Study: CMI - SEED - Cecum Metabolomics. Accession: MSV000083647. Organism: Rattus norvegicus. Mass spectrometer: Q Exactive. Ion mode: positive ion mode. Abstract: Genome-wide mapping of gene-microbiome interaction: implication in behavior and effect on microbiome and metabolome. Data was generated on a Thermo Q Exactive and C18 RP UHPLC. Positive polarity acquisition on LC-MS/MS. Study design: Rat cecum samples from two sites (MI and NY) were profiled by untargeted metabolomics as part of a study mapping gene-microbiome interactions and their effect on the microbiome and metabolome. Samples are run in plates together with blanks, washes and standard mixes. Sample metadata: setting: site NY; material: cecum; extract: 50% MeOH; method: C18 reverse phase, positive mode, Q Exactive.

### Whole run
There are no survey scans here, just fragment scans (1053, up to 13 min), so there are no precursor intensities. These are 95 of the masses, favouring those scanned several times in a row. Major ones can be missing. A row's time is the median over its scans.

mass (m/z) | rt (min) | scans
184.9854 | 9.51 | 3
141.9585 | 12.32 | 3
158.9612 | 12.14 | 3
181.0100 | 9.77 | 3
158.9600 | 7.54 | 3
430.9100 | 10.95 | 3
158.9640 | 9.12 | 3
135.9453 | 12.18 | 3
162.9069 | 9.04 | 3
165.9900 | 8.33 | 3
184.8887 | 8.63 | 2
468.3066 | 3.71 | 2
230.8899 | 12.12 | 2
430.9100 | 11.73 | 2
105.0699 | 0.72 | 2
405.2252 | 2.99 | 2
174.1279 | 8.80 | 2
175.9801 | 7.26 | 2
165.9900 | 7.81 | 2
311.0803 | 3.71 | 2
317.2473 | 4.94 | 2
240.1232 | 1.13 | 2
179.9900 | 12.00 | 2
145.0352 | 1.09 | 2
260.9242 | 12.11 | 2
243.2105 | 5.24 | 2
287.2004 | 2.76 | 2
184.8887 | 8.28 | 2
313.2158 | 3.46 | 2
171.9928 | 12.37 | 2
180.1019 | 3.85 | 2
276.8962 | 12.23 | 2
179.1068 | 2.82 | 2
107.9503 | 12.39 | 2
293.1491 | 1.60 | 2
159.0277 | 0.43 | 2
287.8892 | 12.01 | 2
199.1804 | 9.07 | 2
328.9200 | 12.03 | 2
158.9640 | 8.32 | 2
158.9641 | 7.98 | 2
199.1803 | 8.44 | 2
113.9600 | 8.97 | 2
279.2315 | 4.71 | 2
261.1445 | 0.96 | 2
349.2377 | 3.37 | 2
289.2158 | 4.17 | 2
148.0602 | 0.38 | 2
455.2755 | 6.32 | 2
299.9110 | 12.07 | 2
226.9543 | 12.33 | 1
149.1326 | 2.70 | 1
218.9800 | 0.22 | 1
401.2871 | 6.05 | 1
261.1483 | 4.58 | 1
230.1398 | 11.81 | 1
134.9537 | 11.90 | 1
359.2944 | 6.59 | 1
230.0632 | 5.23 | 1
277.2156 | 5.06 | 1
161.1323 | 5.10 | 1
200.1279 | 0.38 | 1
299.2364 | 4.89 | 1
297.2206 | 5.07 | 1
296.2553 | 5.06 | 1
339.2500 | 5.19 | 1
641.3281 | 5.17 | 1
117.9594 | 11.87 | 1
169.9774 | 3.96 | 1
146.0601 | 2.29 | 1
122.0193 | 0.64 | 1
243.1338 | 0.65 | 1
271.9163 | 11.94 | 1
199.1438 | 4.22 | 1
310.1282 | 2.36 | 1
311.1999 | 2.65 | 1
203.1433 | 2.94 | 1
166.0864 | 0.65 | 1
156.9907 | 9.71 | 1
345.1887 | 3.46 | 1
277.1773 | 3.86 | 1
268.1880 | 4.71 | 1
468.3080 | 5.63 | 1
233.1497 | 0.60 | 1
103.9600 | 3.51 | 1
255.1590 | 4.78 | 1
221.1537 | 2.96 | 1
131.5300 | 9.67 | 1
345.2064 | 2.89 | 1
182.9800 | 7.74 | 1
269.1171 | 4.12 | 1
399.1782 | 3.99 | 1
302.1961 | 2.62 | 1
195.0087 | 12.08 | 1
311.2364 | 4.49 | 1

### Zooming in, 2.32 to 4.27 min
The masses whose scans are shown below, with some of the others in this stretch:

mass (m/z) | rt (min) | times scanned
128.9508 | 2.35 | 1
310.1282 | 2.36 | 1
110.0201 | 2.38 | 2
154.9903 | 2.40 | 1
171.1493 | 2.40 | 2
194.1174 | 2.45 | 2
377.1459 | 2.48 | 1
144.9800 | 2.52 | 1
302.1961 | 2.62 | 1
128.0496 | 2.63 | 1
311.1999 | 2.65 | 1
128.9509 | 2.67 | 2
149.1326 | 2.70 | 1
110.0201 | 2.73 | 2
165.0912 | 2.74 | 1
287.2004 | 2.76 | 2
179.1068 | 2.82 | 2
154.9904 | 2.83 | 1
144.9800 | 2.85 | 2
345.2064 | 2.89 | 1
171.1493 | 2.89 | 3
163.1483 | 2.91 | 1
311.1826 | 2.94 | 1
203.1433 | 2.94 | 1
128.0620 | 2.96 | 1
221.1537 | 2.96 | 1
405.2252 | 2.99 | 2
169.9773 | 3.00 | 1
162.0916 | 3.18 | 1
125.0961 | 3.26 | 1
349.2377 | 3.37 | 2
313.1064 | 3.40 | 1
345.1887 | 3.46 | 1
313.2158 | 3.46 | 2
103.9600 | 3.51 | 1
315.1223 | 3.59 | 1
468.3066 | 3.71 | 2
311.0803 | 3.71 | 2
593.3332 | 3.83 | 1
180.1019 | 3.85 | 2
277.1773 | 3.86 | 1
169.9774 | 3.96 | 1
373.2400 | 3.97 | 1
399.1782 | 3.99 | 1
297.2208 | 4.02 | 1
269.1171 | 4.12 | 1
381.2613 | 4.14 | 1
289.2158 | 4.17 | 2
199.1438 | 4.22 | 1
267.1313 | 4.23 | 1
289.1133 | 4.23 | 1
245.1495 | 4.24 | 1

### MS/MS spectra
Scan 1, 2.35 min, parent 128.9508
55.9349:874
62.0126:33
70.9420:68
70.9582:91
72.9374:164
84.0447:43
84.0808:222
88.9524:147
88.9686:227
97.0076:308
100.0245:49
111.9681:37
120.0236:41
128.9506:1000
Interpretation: Likely inorganic or metal-containing ion. (p = 0.80)

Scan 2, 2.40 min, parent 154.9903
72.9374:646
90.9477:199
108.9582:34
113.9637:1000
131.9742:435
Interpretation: Likely inorganic or metal-containing ion. (p = 0.80)

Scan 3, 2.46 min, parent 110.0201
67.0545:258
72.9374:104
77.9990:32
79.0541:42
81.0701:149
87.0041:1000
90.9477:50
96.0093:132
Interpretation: Likely inorganic or metal-containing ion. This scan alone may not settle the call. (p = 0.90)

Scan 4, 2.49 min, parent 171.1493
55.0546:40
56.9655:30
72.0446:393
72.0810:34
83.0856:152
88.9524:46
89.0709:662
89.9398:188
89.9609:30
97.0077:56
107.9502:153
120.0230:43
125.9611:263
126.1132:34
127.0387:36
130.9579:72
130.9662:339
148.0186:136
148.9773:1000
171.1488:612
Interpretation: Tentative composition C9H19N2O+. Much of the strong signal is not assigned to this ion.

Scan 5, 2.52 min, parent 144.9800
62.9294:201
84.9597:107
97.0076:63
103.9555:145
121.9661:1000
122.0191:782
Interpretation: Likely inorganic or metal-containing ion. (p = 0.80)

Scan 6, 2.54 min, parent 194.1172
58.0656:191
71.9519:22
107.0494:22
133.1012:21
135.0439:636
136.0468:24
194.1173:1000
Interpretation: [M]+ of C11H16NO2; best candidate, uncertain: (4-carboxyphenyl)methyl-trimethylazanium, C[N+](C)(C)Cc1ccc(C(=O)O)cc1. (p = 0.58).
Structure candidates for C11H16NO2 [M]+, most likely first: (4-carboxyphenyl)methyl-trimethylazanium, C[N+](C)(C)Cc1ccc(C(=O)O)cc1: 58% | (3-carboxyphenyl)methyl-trimethylazanium, C[N+](C)(C)Cc1cccc(C(=O)O)c1: 6% | not listed: 36%
Peaks: 58.0656: C3H8N+ | 135.0439: C8H7O2+ (C3H9N lost) | 194.1173: C11H16NO2+ precursor

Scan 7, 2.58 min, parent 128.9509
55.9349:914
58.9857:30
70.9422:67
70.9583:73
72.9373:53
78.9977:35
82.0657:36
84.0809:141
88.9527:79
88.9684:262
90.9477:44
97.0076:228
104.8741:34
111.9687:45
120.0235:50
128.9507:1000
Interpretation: Likely inorganic or metal-containing ion. (p = 0.80)

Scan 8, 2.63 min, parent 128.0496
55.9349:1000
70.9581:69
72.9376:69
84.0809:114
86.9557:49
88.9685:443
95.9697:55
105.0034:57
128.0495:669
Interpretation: Tentative composition C9H6N+. This ion alone may not settle the call. Much of the strong signal is not assigned to this ion.

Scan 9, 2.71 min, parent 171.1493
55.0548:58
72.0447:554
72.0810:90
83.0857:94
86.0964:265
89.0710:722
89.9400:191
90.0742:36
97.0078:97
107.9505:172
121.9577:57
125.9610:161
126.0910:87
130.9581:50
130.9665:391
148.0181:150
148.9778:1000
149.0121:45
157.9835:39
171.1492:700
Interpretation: Tentative composition C9H19N2O+.

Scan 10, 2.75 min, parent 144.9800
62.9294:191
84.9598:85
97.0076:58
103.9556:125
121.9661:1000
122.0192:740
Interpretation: Likely inorganic or metal-containing ion. (p = 0.80)

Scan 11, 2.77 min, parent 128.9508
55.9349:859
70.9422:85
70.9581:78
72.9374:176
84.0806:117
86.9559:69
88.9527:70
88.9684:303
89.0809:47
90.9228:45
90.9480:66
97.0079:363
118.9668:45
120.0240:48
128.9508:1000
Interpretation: Likely inorganic or metal-containing ion. (p = 0.80)

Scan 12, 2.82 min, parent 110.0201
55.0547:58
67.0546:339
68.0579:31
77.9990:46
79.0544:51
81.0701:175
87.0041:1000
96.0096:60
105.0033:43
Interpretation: Likely inorganic or metal-containing ion. This scan alone may not settle the call. (p = 0.90)

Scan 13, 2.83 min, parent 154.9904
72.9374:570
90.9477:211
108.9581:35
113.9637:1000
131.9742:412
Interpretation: Likely inorganic or metal-containing ion. (p = 0.80)

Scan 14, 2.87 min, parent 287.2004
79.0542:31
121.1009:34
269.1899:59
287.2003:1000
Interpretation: Likely formula C19H26O2 ([M+H]+, ion C19H27O2+). (p = 0.78).
Structure candidates for C19H26O2 [M+H]+, most likely first: OC1CC(Oc2ccc3c(c2)CCCC3)C12CCCCC2: 7% | CCC12CCC3C4CCC(=O)C=C4CCC3C1CCC2=O: 5% | 1 androstenedione, CC12CCC3C(CCC4CC(=O)C=CC43C)C1CCC2=O: 5% | androst-5-ene-3,17-dione, CC12CCC3C(CC=C4CC(=O)CCC43C)C1CCC2=O: 5% | not listed: 78%
Peaks: 79.0542: C6H7+ | 121.1009: C9H13+ | 269.1899: C19H25O+ (H2O lost) | 287.2003: C19H27O2+ precursor

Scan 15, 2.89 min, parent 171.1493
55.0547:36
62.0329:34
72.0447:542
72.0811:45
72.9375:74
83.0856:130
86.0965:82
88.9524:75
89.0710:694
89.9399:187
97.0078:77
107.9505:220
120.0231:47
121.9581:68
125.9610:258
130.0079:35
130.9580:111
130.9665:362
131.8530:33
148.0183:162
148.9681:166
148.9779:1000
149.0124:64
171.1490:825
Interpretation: Tentative composition C9H19N2O+. Much of the strong signal is not assigned to this ion.

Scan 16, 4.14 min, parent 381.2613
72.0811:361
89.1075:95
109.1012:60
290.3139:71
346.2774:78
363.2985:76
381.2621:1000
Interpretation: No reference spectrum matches. Formula: undetermined. Low-mass fragments fit 109.1012 C8H13+, 89.1075 C4H13N2+, 72.0811 C4H10N+.

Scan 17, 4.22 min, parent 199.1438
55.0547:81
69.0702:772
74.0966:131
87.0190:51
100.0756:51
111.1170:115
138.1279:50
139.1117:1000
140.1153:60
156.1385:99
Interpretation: Composition C10H19N2O2+; not identified further. (p = 1.00).
Peaks: 55.0547: C4H7+ | 69.0702: C5H9+ | 74.0966: C4H12N+ | 87.0190: C2H3N2O2+ | 100.0756: C5H10NO+ (C5H9NO lost) | 111.1170: C8H15+ (C2H4N2O2 lost) | 138.1279: C9H16N+ (CH3NO2 lost) | 139.1117: C9H15O+ (CH4N2O lost) | 156.1385: C9H18NO+ (HNCO lost)

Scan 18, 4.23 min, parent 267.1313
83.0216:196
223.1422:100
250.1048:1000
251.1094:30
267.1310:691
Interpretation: Likely formula C11H20N2O4 ([M+Na]+, ion C11H20N2NaO4+). (p = 0.98).
Structure candidates for C11H20N2O4 [M+Na]+, most likely first: 2-(carbamoylcarbamoyl)-2-ethyl-3-methylhexanoic acid, CCCC(C)C(CC)(C(=O)O)C(=O)NC(N)=O: 25% | not listed: 75%
Peaks: 223.1422: C10H20N2NaO2+ (CO2 lost) | 250.1048: C11H17NNaO4+ (NH3 lost) | 267.1310: C11H20N2NaO4+ precursor

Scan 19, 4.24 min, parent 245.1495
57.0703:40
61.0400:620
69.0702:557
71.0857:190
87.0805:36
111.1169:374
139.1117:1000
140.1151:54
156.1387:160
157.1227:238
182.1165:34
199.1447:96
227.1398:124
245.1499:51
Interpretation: Comes out with scan 18, and together they fit one molecule, C11H20N2O4, as [M+Na]+ there and [M+H]+ here. [M+H]+ of C11H20N2O4; best candidate, uncertain: 2-(carbamoylcarbamoyl)-2-ethyl-3-methylhexanoic acid, CCCC(C)C(CC)(C(=O)O)C(=O)NC(N)=O. (p = 0.67). Class: Carboxylic acids and derivatives.
Structure candidates for C11H20N2O4 [M+H]+, most likely first: 2-(carbamoylcarbamoyl)-2-ethyl-3-methylhexanoic acid, CCCC(C)C(CC)(C(=O)O)C(=O)NC(N)=O: 67% | not listed: 33%
Peaks: 57.0703: C4H9+ | 69.0702: C5H9+ | 71.0857: C5H11+ | 111.1169: C8H15+ | 139.1117: C9H15O+ | 156.1387: C9H18NO+ (C2H3NO3 lost) | 157.1227: C9H17O2+ (C2H4N2O2 lost) | 199.1447: C10H19N2O2+ (CH2O2 lost) | 227.1398: C11H19N2O3+ (H2O lost) | 245.1499: C11H21N2O4+ precursor

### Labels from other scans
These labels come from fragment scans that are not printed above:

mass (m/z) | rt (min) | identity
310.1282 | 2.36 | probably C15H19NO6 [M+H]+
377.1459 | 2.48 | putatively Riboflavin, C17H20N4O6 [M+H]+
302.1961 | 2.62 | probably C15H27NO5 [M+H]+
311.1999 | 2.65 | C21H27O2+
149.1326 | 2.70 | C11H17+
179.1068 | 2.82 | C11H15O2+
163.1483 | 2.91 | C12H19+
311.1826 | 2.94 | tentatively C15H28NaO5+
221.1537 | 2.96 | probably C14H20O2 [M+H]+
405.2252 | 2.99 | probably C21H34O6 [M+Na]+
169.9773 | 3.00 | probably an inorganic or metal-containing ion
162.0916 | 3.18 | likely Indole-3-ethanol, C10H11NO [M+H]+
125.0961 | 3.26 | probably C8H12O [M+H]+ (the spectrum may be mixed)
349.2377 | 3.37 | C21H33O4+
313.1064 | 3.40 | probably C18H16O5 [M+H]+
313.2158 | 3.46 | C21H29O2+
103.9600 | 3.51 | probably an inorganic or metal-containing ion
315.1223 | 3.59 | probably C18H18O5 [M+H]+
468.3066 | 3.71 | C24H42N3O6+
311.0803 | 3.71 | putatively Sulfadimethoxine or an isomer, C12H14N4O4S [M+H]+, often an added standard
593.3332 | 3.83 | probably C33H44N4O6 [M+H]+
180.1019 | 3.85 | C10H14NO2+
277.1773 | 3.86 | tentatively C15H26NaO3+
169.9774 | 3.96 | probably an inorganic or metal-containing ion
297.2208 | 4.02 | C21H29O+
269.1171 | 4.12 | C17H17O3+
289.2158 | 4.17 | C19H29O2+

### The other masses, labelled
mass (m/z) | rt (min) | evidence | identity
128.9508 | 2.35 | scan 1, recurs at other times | probably an inorganic or metal-containing ion (perhaps background, or a peak's tail)
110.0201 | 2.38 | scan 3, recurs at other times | probably an inorganic or metal-containing ion (perhaps background, or a peak's tail)
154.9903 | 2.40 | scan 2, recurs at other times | probably an inorganic or metal-containing ion (perhaps background, or a peak's tail)
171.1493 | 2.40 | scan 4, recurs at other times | tentatively C9H19N2O+ (the spectrum may be mixed) (perhaps background, or a peak's tail)
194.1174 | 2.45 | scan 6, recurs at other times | tentatively (4-carboxyphenyl)methyl-trimethylazanium, C11H16NO2 [M]+, usually a lab contaminant (perhaps background, or a peak's tail)
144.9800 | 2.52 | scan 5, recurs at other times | probably an inorganic or metal-containing ion (perhaps background, or a peak's tail)
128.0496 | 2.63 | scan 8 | tentatively C9H6N+ (the spectrum may be mixed)
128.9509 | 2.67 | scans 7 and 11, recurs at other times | probably an inorganic or metal-containing ion (perhaps background, or a peak's tail)
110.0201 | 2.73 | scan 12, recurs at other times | probably an inorganic or metal-containing ion (perhaps background, or a peak's tail)
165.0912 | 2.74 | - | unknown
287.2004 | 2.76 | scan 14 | probably C19H26O2 [M+H]+
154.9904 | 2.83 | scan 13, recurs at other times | probably an inorganic or metal-containing ion (perhaps background, or a peak's tail)
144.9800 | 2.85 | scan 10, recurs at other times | probably an inorganic or metal-containing ion (perhaps background, or a peak's tail)
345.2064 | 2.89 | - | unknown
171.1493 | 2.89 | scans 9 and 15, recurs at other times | tentatively C9H19N2O+ (perhaps background, or a peak's tail)
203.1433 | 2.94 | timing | probably [M+H-H2O]+ of the molecule that gives 221.1537 (C14H20O2)
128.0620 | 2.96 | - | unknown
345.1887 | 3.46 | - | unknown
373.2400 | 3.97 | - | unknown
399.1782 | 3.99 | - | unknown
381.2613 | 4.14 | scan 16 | unknown
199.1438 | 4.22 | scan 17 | C10H19N2O2+
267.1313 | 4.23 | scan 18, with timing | probably [M+Na]+ of the molecule that gives 245.1495 (C11H20N2O4)
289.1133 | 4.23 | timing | probably [M+2Na-H]+ of the molecule that gives 245.1495 (C11H20N2O4)
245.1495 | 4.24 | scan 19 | tentatively 2-(carbamoylcarbamoyl)-2-ethyl-3-methylhexanoic acid, C11H20N2O4 [M+H]+

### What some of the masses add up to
- At 2.96 min, 2 masses probably come from one molecule, C14H20O2: 221.1537 [M+H]+ and 203.1433 [M+H-H2O]+.
- At 4.24 min, 3 masses probably come from one molecule, tentatively 2-(carbamoylcarbamoyl)-2-ethyl-3-methylhexanoic acid (C11H20N2O4): 245.1495 [M+H]+, 267.1313 [M+Na]+ and 289.1133 [M+2Na-H]+.